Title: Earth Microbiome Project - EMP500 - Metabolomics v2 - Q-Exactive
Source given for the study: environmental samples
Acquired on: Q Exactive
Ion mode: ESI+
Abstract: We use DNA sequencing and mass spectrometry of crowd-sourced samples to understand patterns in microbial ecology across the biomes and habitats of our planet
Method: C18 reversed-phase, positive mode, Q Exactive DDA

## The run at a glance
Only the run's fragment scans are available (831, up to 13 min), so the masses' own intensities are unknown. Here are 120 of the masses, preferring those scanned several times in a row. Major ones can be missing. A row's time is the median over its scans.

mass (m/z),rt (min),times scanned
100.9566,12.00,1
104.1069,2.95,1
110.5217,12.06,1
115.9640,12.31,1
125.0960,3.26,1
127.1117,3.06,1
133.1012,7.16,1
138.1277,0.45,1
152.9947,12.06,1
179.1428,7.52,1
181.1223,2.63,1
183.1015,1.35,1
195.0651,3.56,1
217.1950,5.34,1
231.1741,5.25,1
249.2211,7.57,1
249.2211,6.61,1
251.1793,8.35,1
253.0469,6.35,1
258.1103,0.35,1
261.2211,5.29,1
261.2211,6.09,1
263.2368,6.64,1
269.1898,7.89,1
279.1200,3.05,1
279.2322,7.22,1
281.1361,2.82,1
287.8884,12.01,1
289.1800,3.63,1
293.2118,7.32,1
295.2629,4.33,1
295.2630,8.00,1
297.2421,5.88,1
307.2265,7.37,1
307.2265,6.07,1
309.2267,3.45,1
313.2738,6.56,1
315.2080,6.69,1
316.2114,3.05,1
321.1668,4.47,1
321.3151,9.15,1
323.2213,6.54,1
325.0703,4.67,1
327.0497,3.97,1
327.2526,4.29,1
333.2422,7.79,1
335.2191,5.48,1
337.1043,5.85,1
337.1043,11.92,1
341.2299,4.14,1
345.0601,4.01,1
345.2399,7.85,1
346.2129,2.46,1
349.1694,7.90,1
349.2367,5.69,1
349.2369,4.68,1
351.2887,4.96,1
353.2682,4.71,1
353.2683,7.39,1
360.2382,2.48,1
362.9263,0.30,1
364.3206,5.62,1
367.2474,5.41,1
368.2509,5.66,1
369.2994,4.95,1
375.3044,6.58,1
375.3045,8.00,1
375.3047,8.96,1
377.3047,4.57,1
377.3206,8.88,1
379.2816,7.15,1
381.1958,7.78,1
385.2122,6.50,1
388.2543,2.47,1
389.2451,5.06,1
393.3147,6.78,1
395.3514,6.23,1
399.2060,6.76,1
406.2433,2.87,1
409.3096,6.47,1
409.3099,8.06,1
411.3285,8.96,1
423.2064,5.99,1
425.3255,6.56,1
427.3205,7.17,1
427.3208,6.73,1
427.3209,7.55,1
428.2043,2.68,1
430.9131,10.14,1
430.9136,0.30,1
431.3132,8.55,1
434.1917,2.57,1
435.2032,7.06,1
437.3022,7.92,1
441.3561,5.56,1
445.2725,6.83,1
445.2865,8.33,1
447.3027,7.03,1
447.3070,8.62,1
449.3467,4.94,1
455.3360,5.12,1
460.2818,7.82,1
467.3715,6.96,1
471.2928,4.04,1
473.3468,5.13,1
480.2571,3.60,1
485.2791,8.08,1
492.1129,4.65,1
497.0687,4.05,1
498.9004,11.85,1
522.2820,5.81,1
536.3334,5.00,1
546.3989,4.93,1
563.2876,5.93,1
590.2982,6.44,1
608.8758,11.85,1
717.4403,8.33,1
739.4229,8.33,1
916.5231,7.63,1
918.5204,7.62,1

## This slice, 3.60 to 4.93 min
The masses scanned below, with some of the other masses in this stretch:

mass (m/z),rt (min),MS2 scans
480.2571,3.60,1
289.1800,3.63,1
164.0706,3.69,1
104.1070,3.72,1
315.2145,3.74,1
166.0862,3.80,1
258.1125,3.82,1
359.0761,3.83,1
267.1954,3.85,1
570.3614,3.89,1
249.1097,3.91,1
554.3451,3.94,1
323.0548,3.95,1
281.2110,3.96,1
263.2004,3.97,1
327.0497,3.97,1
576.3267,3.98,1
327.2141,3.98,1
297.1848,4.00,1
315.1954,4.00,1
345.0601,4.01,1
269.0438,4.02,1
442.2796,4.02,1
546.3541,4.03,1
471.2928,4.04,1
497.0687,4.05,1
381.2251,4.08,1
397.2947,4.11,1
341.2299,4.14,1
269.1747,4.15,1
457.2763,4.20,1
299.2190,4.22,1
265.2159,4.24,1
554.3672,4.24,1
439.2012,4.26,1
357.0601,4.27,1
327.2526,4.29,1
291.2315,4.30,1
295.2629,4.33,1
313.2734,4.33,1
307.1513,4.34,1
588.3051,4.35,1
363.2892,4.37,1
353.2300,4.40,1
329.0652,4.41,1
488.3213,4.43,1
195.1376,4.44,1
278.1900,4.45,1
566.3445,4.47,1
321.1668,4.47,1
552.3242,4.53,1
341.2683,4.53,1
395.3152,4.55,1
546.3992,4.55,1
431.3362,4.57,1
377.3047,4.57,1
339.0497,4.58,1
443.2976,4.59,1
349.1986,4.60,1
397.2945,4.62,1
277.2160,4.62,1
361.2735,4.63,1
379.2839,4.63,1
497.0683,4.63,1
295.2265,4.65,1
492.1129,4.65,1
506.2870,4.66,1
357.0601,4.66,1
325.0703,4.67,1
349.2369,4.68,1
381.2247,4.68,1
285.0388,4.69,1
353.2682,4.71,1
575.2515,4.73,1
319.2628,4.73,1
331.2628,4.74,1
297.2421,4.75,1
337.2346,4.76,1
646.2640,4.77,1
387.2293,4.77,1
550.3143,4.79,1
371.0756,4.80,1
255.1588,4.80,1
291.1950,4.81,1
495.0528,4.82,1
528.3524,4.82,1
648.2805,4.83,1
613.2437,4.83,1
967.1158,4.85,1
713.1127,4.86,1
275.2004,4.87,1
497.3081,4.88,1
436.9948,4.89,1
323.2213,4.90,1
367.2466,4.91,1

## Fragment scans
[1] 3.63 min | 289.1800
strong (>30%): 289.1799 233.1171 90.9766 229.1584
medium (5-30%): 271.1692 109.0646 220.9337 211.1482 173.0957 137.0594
Composition C18H25O3+; not identified further.
Peak assignments: 109.0646 = C7H9O+; 137.0594 = C8H9O2+; 173.0957 = C12H13O+; 211.1482 = C16H19+; 229.1584 = C16H21O+; 233.1171 = C14H17O3+; 271.1692 = C18H23O2+; 289.1799 = C18H25O3+ precursor

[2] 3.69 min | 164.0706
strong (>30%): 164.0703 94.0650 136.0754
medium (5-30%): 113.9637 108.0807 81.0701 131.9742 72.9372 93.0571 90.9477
Tentative composition C9H10NO2+.
Peak assignments: 81.0701 = C6H9+; 93.0571 = C6H7N+•; 94.0650 = C6H8N+; 108.0807 = C7H10N+; 136.0754 = C8H10NO+; 164.0703 = C9H10NO2+ precursor

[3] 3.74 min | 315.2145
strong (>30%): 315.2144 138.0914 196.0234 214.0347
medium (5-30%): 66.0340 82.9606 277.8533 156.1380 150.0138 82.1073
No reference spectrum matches. No confident formula. By mass alone: 156.1380 C9H18NO+, 138.0914 C8H12NO+, 66.0340 C4H4N+.

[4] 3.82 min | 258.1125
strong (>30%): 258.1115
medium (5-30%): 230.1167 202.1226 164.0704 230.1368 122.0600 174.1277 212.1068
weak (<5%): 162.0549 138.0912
C15H16NO3+; most likely C15H15NO3 as [M+H]+. No structure assigned.
Peak assignments: 122.0600 = C7H8NO+; 138.0912 = C8H12NO+; 162.0549 = C9H8NO2+; 164.0704 = C9H10NO2+; 174.1277 = C12H16N+; 202.1226 = C13H16NO+; 212.1068 = C14H14NO+; 230.1167 = C14H16NO2+; 258.1115 = C15H16NO3+ precursor

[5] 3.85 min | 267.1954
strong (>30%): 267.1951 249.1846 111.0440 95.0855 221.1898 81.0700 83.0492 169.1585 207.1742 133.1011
Level 3: related to the [M+H-2H2O]+ ion of bempedoic acid, CC(C)(CCCCCC(O)CCCCCC(C)(C)C(=O)O)C(=O)O, with -C3H6 (-42.0470 Da). That gives C16H27O3+. Treat the relationship as a lead only.
Peak assignments: 81.0700 = C6H9+; 83.0492 = C5H7O+; 95.0855 = C7H11+; 207.1742 = C14H23O+; 221.1898 = C15H25O+; 249.1846 = C16H25O2+; 267.1951 = C16H27O3+ precursor

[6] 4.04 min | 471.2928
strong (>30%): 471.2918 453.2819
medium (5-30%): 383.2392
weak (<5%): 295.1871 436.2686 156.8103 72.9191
Formula only (level 4): C23H44O8, [M+Na]+.
Peak assignments: 295.1871 = C15H28NaO4+; 383.2392 = C19H36NaO6+; 453.2819 = C23H42NaO7+; 471.2918 = C23H44NaO8+ precursor

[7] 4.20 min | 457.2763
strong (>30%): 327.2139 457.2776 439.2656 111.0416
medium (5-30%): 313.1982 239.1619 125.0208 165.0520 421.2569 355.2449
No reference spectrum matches. Formula candidates: C22H42NaO8+, score 0.72. If right, neutral C22H42O8, [M+Na]+. Assuming C22H42NaO8+: assigned ions: 439.2656 C22H40NaO7+, 355.2449 C18H36NaO5+, 327.2139 C16H32NaO5+, 313.1982 C15H30NaO5+, 239.1619 C12H24NaO3+, 165.0520 C7H10NaO3+, 125.0208 C4H6NaO3+, 111.0416 C4H8NaO2+. Mass differences fit H2O to 439.2656.

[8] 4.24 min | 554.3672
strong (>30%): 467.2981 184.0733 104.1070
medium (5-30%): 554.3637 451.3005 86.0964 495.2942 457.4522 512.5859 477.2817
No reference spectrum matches. No confident formula. Mass differences fit C3H9N to 495.2942. By mass alone: 104.1070 C5H14NO+, 86.0964 C5H12N+. Possible markers: 104.1070 (choline).

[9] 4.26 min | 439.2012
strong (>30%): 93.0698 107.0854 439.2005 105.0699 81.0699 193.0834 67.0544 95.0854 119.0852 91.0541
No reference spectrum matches. No confident formula. By mass alone: 119.0852 C9H11+, 107.0854 C8H11+, 105.0699 C8H9+, 95.0854 C7H11+, 93.0698 C7H9+, 91.0541 C7H7+, 81.0699 C6H9+, 67.0544 C5H7+. Possible markers: 91.0541 (benzyl or tropylium).

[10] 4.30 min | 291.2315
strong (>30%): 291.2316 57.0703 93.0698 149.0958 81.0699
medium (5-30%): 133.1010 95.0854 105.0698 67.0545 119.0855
Composition C19H31O2+; not identified further.
Peak assignments: 57.0703 = C4H9+; 67.0545 = C5H7+; 81.0699 = C6H9+; 93.0698 = C7H9+; 95.0854 = C7H11+; 105.0698 = C8H9+; 119.0855 = C9H11+; 149.0958 = C10H13O+; 291.2316 = C19H31O2+ precursor

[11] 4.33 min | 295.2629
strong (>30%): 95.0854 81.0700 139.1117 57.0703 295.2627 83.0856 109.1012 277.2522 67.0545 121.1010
Composition C19H35O2+; not identified further. Likely class: Fatty Acyls.
Peak assignments: 57.0703 = C4H9+; 67.0545 = C5H7+; 81.0700 = C6H9+; 83.0856 = C6H11+; 95.0854 = C7H11+; 109.1012 = C8H13+; 139.1117 = C9H15O+; 277.2522 = C19H33O+; 295.2627 = C19H35O2+ precursor

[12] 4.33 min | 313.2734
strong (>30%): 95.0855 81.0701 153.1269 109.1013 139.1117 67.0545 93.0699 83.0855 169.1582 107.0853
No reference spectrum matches. No confident formula. By mass alone: 169.1582 C11H21O+, 153.1269 C10H17O+, 139.1117 C9H15O+, 109.1013 C8H13+, 107.0853 C8H11+, 95.0855 C7H11+, 93.0699 C7H9+, 83.0855 C6H11+, 81.0701 C6H9+, 67.0545 C5H7+.

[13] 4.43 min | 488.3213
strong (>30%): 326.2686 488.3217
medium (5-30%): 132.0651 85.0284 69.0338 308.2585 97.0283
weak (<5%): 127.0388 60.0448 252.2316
Tentative composition C25H46NO8+.
Peak assignments: 60.0448 = C2H6NO+; 69.0338 = C4H5O+; 85.0284 = C4H5O2+; 97.0283 = C5H5O2+; 127.0388 = C6H7O3+; 132.0651 = C5H10NO3+; 308.2585 = C19H34NO2+; 326.2686 = C19H36NO3+; 488.3217 = C25H46NO8+ precursor

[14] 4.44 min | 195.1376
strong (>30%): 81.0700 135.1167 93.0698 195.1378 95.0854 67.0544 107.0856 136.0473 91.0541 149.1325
Composition C12H19O2+; not identified further.
Peak assignments: 67.0544 = C5H7+; 81.0700 = C6H9+; 91.0541 = C7H7+; 93.0698 = C7H9+; 95.0854 = C7H11+; 107.0856 = C8H11+; 195.1378 = C12H19O2+ precursor

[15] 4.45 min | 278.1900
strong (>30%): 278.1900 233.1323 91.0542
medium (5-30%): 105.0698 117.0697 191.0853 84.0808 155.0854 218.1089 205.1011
[M+H]+ of Amitriptyline (C20H23N); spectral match. C1(=CCCN(C)C)c2ccccc2CCc2ccccc21.
Peak assignments: 84.0808 = C5H10N+; 91.0542 = C7H7+ benzyl/tropylium; 105.0698 = C8H9+; 117.0697 = C9H9+; 155.0854 = C12H11+; 191.0853 = C15H11+; 205.1011 = C16H13+; 218.1089 = C17H14+•; 233.1323 = C18H17+; 278.1900 = C20H24N+ precursor

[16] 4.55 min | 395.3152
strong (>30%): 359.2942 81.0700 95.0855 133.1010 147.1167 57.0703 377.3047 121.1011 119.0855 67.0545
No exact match. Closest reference: FA 18:2;O3 ([M+H-H2O]+ 311.2217), shifted by +84.0939 (+C6H12). Ion formula C24H43O4+. Likely change: C6H12 more (longer chain). The formula is firmer than the structure.
Peak assignments: 67.0545 = C5H7+; 81.0700 = C6H9+; 95.0855 = C7H11+; 119.0855 = C9H11+; 359.2942 = C24H39O2+; 377.3047 = C24H41O3+

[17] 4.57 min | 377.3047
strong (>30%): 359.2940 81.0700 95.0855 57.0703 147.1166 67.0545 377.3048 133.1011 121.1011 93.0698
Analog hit: FA 18:2;O3 | [M+H-2H2O]+ | delta +84.0939 | +C6H12. That gives C24H41O3+. Reads as C6H12 more (longer chain). The scaffold is a hypothesis.
Peak assignments: 67.0545 = C5H7+; 81.0700 = C6H9+; 93.0698 = C7H9+; 95.0855 = C7H11+; 359.2940 = C24H39O2+; 377.3048 = C24H41O3+ precursor

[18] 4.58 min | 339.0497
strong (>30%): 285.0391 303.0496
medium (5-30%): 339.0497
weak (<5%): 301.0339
Composition C18H11O7+; not identified further.
Peak assignments: 285.0391 = C15H9O6+; 339.0497 = C18H11O7+ precursor

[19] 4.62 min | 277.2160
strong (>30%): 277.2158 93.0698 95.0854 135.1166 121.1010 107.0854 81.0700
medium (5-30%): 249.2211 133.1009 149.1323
Composition C18H29O2+; not identified further.
Peak assignments: 81.0700 = C6H9+; 93.0698 = C7H9+; 95.0854 = C7H11+; 107.0854 = C8H11+; 249.2211 = C17H29O+; 277.2158 = C18H29O2+ precursor

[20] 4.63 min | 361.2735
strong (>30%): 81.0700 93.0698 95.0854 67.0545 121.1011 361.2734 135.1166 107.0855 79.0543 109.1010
Composition C23H37O3+; not identified further.
Peak assignments: 67.0545 = C5H7+; 79.0543 = C6H7+; 81.0700 = C6H9+; 93.0698 = C7H9+; 95.0854 = C7H11+; 107.0855 = C8H11+; 109.1010 = C8H13+; 361.2734 = C23H37O3+ precursor

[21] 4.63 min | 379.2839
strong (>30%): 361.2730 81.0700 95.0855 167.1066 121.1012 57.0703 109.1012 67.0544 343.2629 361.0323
Composition C23H39O4+; not identified further.
Peak assignments: 57.0703 = C4H9+; 67.0544 = C5H7+; 81.0700 = C6H9+; 95.0855 = C7H11+; 109.1012 = C8H13+; 167.1066 = C10H15O2+; 343.2629 = C23H35O2+; 361.2730 = C23H37O3+

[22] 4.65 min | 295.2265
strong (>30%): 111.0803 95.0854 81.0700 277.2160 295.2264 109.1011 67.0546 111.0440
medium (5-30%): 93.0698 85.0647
Composition C18H31O3+; not identified further.
Peak assignments: 67.0546 = C5H7+; 81.0700 = C6H9+; 85.0647 = C5H9O+; 93.0698 = C7H9+; 95.0854 = C7H11+; 109.1011 = C8H13+; 111.0440 = C6H7O2+; 111.0803 = C7H11O+; 277.2160 = C18H29O2+; 295.2264 = C18H31O3+ precursor

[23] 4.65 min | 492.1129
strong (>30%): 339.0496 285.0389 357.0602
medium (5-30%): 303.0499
[M+NH4]+ of C22H18O12; best candidate, uncertain: Succinprotocetraric acid, Cc1cc(O)c(C=O)c2c1C(=O)Oc1c(COC(=O)CCC(=O)O)c(O)c(C(=O)O)c(C)c1O2.
Possible structures for C22H18O12 [M+NH4]+ (probability): 0.55 Succinprotocetraric acid, Cc1cc(O)c(C=O)c2c1C(=O)Oc1c(COC(=O)CCC(=O)O)c(O)c(C(=O)O)c(C)c1O2; 0.12 Cc1cc(O)c(C=O)c2c1C(=O)Oc1c(COCOC=CC(=O)O)c(O)c(C(=O)O)c(C)c1O2; 0.33 none of these
Peak assignments: 285.0389 = C15H9O6+; 303.0499 = C15H11O7+; 339.0496 = C18H11O7+; 357.0602 = C18H13O8+

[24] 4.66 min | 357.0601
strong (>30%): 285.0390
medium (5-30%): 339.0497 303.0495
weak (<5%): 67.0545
Composition C18H13O8+; not identified further.
Peak assignments: 285.0390 = C15H9O6+; 303.0495 = C15H11O7+; 339.0497 = C18H11O7+

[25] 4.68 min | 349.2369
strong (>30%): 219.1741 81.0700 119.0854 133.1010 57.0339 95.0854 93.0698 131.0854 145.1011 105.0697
Composition C21H33O4+; not identified further.
Peak assignments: 57.0339 = C3H5O+; 81.0700 = C6H9+; 93.0698 = C7H9+; 95.0854 = C7H11+; 105.0697 = C8H9+; 119.0854 = C9H11+; 131.0854 = C10H11+; 219.1741 = C15H23O+

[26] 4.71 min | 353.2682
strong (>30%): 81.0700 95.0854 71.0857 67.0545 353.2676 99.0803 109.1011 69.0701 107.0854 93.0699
Composition C21H37O4+; not identified further.
Peak assignments: 67.0545 = C5H7+; 69.0701 = C5H9+; 71.0857 = C5H11+; 81.0700 = C6H9+; 93.0699 = C7H9+; 95.0854 = C7H11+; 99.0803 = C6H11O+; 107.0854 = C8H11+; 109.1011 = C8H13+; 353.2676 = C21H37O4+ precursor

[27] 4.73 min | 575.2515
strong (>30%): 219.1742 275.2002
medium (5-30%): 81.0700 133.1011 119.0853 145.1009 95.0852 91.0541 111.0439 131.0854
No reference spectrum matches. Formula candidates: C27H43O11S+, score 0.70. If right, neutral C27H42O11S, [M+H]+. Assuming C27H43O11S+: fragments: 275.2002 C18H27O2+, 219.1742 C15H23O+, 131.0854 C10H11+, 119.0853 C9H11+, 111.0439 C6H7O2+, 95.0852 C7H11+, 91.0541 C7H7+, 81.0700 C6H9+.

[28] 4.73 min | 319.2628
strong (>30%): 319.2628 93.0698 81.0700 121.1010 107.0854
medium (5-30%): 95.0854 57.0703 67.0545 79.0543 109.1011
Composition C21H35O2+; not identified further.
Peak assignments: 57.0703 = C4H9+; 67.0545 = C5H7+; 79.0543 = C6H7+; 81.0700 = C6H9+; 93.0698 = C7H9+; 95.0854 = C7H11+; 107.0854 = C8H11+; 109.1011 = C8H13+; 319.2628 = C21H35O2+ precursor

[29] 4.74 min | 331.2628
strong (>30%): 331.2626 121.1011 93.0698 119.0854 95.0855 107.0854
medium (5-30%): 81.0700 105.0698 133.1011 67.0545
Composition C22H35O2+; not identified further. Likely class: Fatty Acyls.
Peak assignments: 67.0545 = C5H7+; 81.0700 = C6H9+; 93.0698 = C7H9+; 95.0855 = C7H11+; 105.0698 = C8H9+; 107.0854 = C8H11+; 119.0854 = C9H11+; 331.2626 = C22H35O2+ precursor

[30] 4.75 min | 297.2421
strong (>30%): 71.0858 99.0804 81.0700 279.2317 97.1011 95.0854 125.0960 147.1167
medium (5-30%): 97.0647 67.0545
Composition C18H33O3+; not identified further.
Peak assignments: 67.0545 = C5H7+; 71.0858 = C5H11+; 81.0700 = C6H9+; 95.0854 = C7H11+; 97.0647 = C6H9O+; 97.1011 = C7H13+; 99.0804 = C6H11O+; 125.0960 = C8H13O+; 279.2317 = C18H31O2+

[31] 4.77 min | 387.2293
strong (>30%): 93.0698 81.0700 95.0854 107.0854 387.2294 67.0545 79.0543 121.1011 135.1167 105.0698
Tentative composition C25H32NaO2+. Another ion of the same compound would help confirm this.
Peak assignments: 67.0545 = C5H7+; 79.0543 = C6H7+; 81.0700 = C6H9+; 93.0698 = C7H9+; 95.0854 = C7H11+; 105.0698 = C8H9+; 107.0854 = C8H11+; 387.2294 = C25H32NaO2+ precursor

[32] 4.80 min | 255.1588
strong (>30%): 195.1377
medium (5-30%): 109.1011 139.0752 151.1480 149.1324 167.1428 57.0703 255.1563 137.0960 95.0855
C14H23O4+; most likely C14H22O4 as [M+H]+. No structure assigned.
Peak assignments: 57.0703 = C4H9+; 95.0855 = C7H11+; 109.1011 = C8H13+; 137.0960 = C9H13O+; 139.0752 = C8H11O2+; 151.1480 = C11H19+; 167.1428 = C11H19O+; 195.1377 = C12H19O2+; 255.1563 = C14H23O4+ precursor

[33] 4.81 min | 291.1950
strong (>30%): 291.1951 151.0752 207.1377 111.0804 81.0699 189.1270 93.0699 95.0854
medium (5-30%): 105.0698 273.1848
Composition C18H27O3+; not identified further.
Peak assignments: 81.0699 = C6H9+; 93.0699 = C7H9+; 95.0854 = C7H11+; 105.0698 = C8H9+; 111.0804 = C7H11O+; 151.0752 = C9H11O2+; 189.1270 = C13H17O+; 207.1377 = C13H19O2+; 273.1848 = C18H25O2+; 291.1951 = C18H27O3+ precursor

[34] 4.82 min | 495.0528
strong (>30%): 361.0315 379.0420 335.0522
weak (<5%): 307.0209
Best structure, with high confidence: Fumarprotocetraric Acid, Cc1cc(O)c(C=O)c2c1C(=O)Oc1c(COC(=O)C=CC(=O)O)c(O)c(C(=O)O)c(C)c1O2 (C22H16O12, [M+Na]+).
Possible structures for C22H16O12 [M+Na]+ (probability): 0.93 Fumarprotocetraric Acid, Cc1cc(O)c(C=O)c2c1C(=O)Oc1c(COC(=O)C=CC(=O)O)c(O)c(C(=O)O)c(C)c1O2; 0.05 Cc1cc(O)c(C=O)c2c1C(=O)Oc1c(CC(=O)OC=CC(=O)O)c(O)c(C(=O)O)c(C)c1O2; 0.02 none of these
Peak assignments: 335.0522 = C17H12NaO6+; 361.0315 = C18H10NaO7+; 379.0420 = C18H12NaO8+

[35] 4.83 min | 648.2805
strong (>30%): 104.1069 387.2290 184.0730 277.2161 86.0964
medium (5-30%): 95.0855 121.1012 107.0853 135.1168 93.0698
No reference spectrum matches. Formula candidates: C31H47NNaO10S+, score 0.22. By mass alone: 107.0853 C8H11+, 104.1069 C5H14NO+, 95.0855 C7H11+, 93.0698 C7H9+, 86.0964 C5H12N+. Possible markers: 104.1069 (choline).

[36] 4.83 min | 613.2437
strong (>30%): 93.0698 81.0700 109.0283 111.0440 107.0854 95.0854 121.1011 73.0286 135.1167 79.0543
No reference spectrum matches. Formula candidates: C24H41N2O16+, score 0.46; C36H37O9+, score 0.46. By mass alone: 111.0440 C6H7O2+, 109.0283 C6H5O2+, 107.0854 C8H11+, 95.0854 C7H11+, 93.0698 C7H9+, 81.0700 C6H9+, 79.0543 C6H7+, 73.0286 C3H5O2+.

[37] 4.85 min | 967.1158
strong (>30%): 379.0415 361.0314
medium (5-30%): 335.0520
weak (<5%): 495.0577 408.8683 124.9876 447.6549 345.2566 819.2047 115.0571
Comes out with scan 34, and the two masses fit one molecule, C22H16O12, as [M+Na]+ there and [2M+Na]+ here. Likely Fumarprotocetraric Acid, Cc1cc(O)c(C=O)c2c1C(=O)Oc1c(COC(=O)C=CC(=O)O)c(O)c(C(=O)O)c(C)c1O2 (C22H16O12, [2M+Na]+). Another ion of the same compound would help confirm this.
Peak assignments: 335.0520 = C17H12NaO6+; 361.0314 = C18H10NaO7+; 379.0415 = C18H12NaO8+

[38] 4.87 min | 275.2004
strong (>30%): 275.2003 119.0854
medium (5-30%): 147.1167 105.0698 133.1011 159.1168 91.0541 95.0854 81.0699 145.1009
Composition C18H27O2+; not identified further.
Peak assignments: 81.0699 = C6H9+; 91.0541 = C7H7+; 95.0854 = C7H11+; 105.0698 = C8H9+; 119.0854 = C9H11+; 159.1168 = C12H15+; 275.2003 = C18H27O2+ precursor

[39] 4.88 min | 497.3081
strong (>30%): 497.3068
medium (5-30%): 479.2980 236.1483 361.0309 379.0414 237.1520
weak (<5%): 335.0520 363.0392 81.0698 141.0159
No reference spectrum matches. No confident formula. Mass differences fit H2O to 479.2980. By mass alone: 81.0698 C6H9+.

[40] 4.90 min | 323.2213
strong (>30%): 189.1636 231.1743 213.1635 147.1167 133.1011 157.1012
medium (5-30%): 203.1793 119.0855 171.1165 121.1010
Composition C19H31O4+; not identified further.
Peak assignments: 119.0855 = C9H11+; 157.1012 = C12H13+; 171.1165 = C13H15+; 189.1636 = C14H21+; 203.1793 = C15H23+; 213.1635 = C16H21+; 231.1743 = C16H23O+

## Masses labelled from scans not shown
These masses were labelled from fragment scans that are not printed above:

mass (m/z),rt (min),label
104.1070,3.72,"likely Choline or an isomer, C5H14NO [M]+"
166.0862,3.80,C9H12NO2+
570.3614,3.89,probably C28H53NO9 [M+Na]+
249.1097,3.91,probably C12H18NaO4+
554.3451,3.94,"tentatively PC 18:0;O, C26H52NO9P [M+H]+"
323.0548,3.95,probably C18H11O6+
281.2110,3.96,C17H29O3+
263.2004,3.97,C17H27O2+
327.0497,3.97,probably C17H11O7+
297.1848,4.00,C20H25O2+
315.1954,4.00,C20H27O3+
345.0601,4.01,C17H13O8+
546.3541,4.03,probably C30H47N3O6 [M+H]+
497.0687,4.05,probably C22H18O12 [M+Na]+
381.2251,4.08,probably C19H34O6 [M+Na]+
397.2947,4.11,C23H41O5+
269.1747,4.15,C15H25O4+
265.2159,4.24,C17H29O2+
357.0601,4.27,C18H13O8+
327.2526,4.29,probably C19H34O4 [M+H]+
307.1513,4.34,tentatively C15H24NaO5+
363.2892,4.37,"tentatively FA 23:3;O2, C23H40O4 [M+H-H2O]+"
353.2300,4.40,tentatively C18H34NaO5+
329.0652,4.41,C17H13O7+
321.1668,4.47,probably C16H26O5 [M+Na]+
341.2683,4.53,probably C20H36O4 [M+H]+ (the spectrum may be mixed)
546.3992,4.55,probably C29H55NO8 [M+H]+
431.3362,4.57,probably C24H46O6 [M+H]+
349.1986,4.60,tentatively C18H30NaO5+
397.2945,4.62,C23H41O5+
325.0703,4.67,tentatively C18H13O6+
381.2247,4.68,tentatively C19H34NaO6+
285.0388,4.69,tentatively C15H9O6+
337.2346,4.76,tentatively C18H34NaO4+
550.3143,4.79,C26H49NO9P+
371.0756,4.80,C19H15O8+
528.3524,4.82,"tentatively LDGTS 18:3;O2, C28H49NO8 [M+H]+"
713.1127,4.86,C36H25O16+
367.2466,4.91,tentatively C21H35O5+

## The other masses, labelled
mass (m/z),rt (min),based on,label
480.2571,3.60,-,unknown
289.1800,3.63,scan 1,C18H25O3+
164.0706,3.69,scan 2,tentatively C9H10NO2+
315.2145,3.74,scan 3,unknown
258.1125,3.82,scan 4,probably C15H15NO3 [M+H]+
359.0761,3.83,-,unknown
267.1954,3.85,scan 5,C16H27O3+
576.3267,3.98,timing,probably [M+Na]+ of the molecule that gives 554.3451 (tentatively PC 18:0;O)
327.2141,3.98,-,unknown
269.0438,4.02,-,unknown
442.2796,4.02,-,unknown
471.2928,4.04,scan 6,probably C23H44O8 [M+Na]+
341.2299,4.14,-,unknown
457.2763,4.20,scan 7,unknown
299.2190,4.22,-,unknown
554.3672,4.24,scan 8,unknown
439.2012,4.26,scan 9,unknown
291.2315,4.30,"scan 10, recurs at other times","C19H31O2+ (perhaps background, or a peak's tail)"
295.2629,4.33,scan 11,C19H35O2+
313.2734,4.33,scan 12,unknown
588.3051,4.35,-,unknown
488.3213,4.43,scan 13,tentatively C25H46NO8+
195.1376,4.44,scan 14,C12H19O2+
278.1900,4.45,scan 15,"putatively Amitriptyline, C20H23N [M+H]+"
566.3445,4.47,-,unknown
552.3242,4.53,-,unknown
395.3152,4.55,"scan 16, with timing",probably [M+H-2H2O]+ of the molecule that gives 431.3362 (C24H46O6)
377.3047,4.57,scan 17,C24H41O3+
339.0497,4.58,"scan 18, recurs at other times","C18H11O7+ (perhaps background, or a peak's tail)"
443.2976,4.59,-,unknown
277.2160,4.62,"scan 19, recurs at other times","C18H29O2+ (perhaps background, or a peak's tail)"
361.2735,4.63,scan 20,C23H37O3+
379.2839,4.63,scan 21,C23H39O4+
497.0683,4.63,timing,probably [M+Na]+ of the molecule that gives 492.1129 (tentatively Succinprotocetraric acid)
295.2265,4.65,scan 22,C18H31O3+
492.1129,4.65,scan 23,"tentatively Succinprotocetraric acid, C22H18O12 [M+NH4]+"
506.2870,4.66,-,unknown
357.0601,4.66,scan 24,C18H13O8+
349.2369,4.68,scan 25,C21H33O4+
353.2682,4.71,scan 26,C21H37O4+
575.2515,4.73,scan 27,unknown
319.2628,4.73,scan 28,C21H35O2+
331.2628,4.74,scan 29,C22H35O2+
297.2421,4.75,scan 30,C18H33O3+
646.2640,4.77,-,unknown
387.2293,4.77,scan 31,tentatively C25H32NaO2+
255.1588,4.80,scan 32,probably C14H22O4 [M+H]+
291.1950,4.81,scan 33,C18H27O3+
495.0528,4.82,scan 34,"Fumarprotocetraric Acid, C22H16O12 [M+Na]+"
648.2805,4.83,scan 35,unknown
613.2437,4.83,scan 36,unknown
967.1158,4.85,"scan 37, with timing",probably [2M+Na]+ of the molecule that gives 495.0528 (Fumarprotocetraric Acid)
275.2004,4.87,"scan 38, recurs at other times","C18H27O2+ (perhaps background, or a peak's tail)"
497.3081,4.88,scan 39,unknown
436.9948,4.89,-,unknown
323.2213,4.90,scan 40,C19H31O4+

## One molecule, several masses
- At 3.94 min, 2 masses probably come from one molecule, tentatively PC 18:0;O (C26H52NO9P): 554.3451 [M+H]+ and 576.3267 [M+Na]+.
- At 4.57 min, 2 masses probably come from one molecule, C24H46O6: 431.3362 [M+H]+ and 395.3152 [M+H-2H2O]+.
- At 4.65 min, 2 masses probably come from one molecule, tentatively Succinprotocetraric acid (C22H18O12): 492.1129 [M+NH4]+ and 497.0683 [M+Na]+.
- At 4.82 min, 2 masses probably come from one molecule, Fumarprotocetraric Acid (C22H16O12): 495.0528 [M+Na]+ and 967.1158 [2M+Na]+.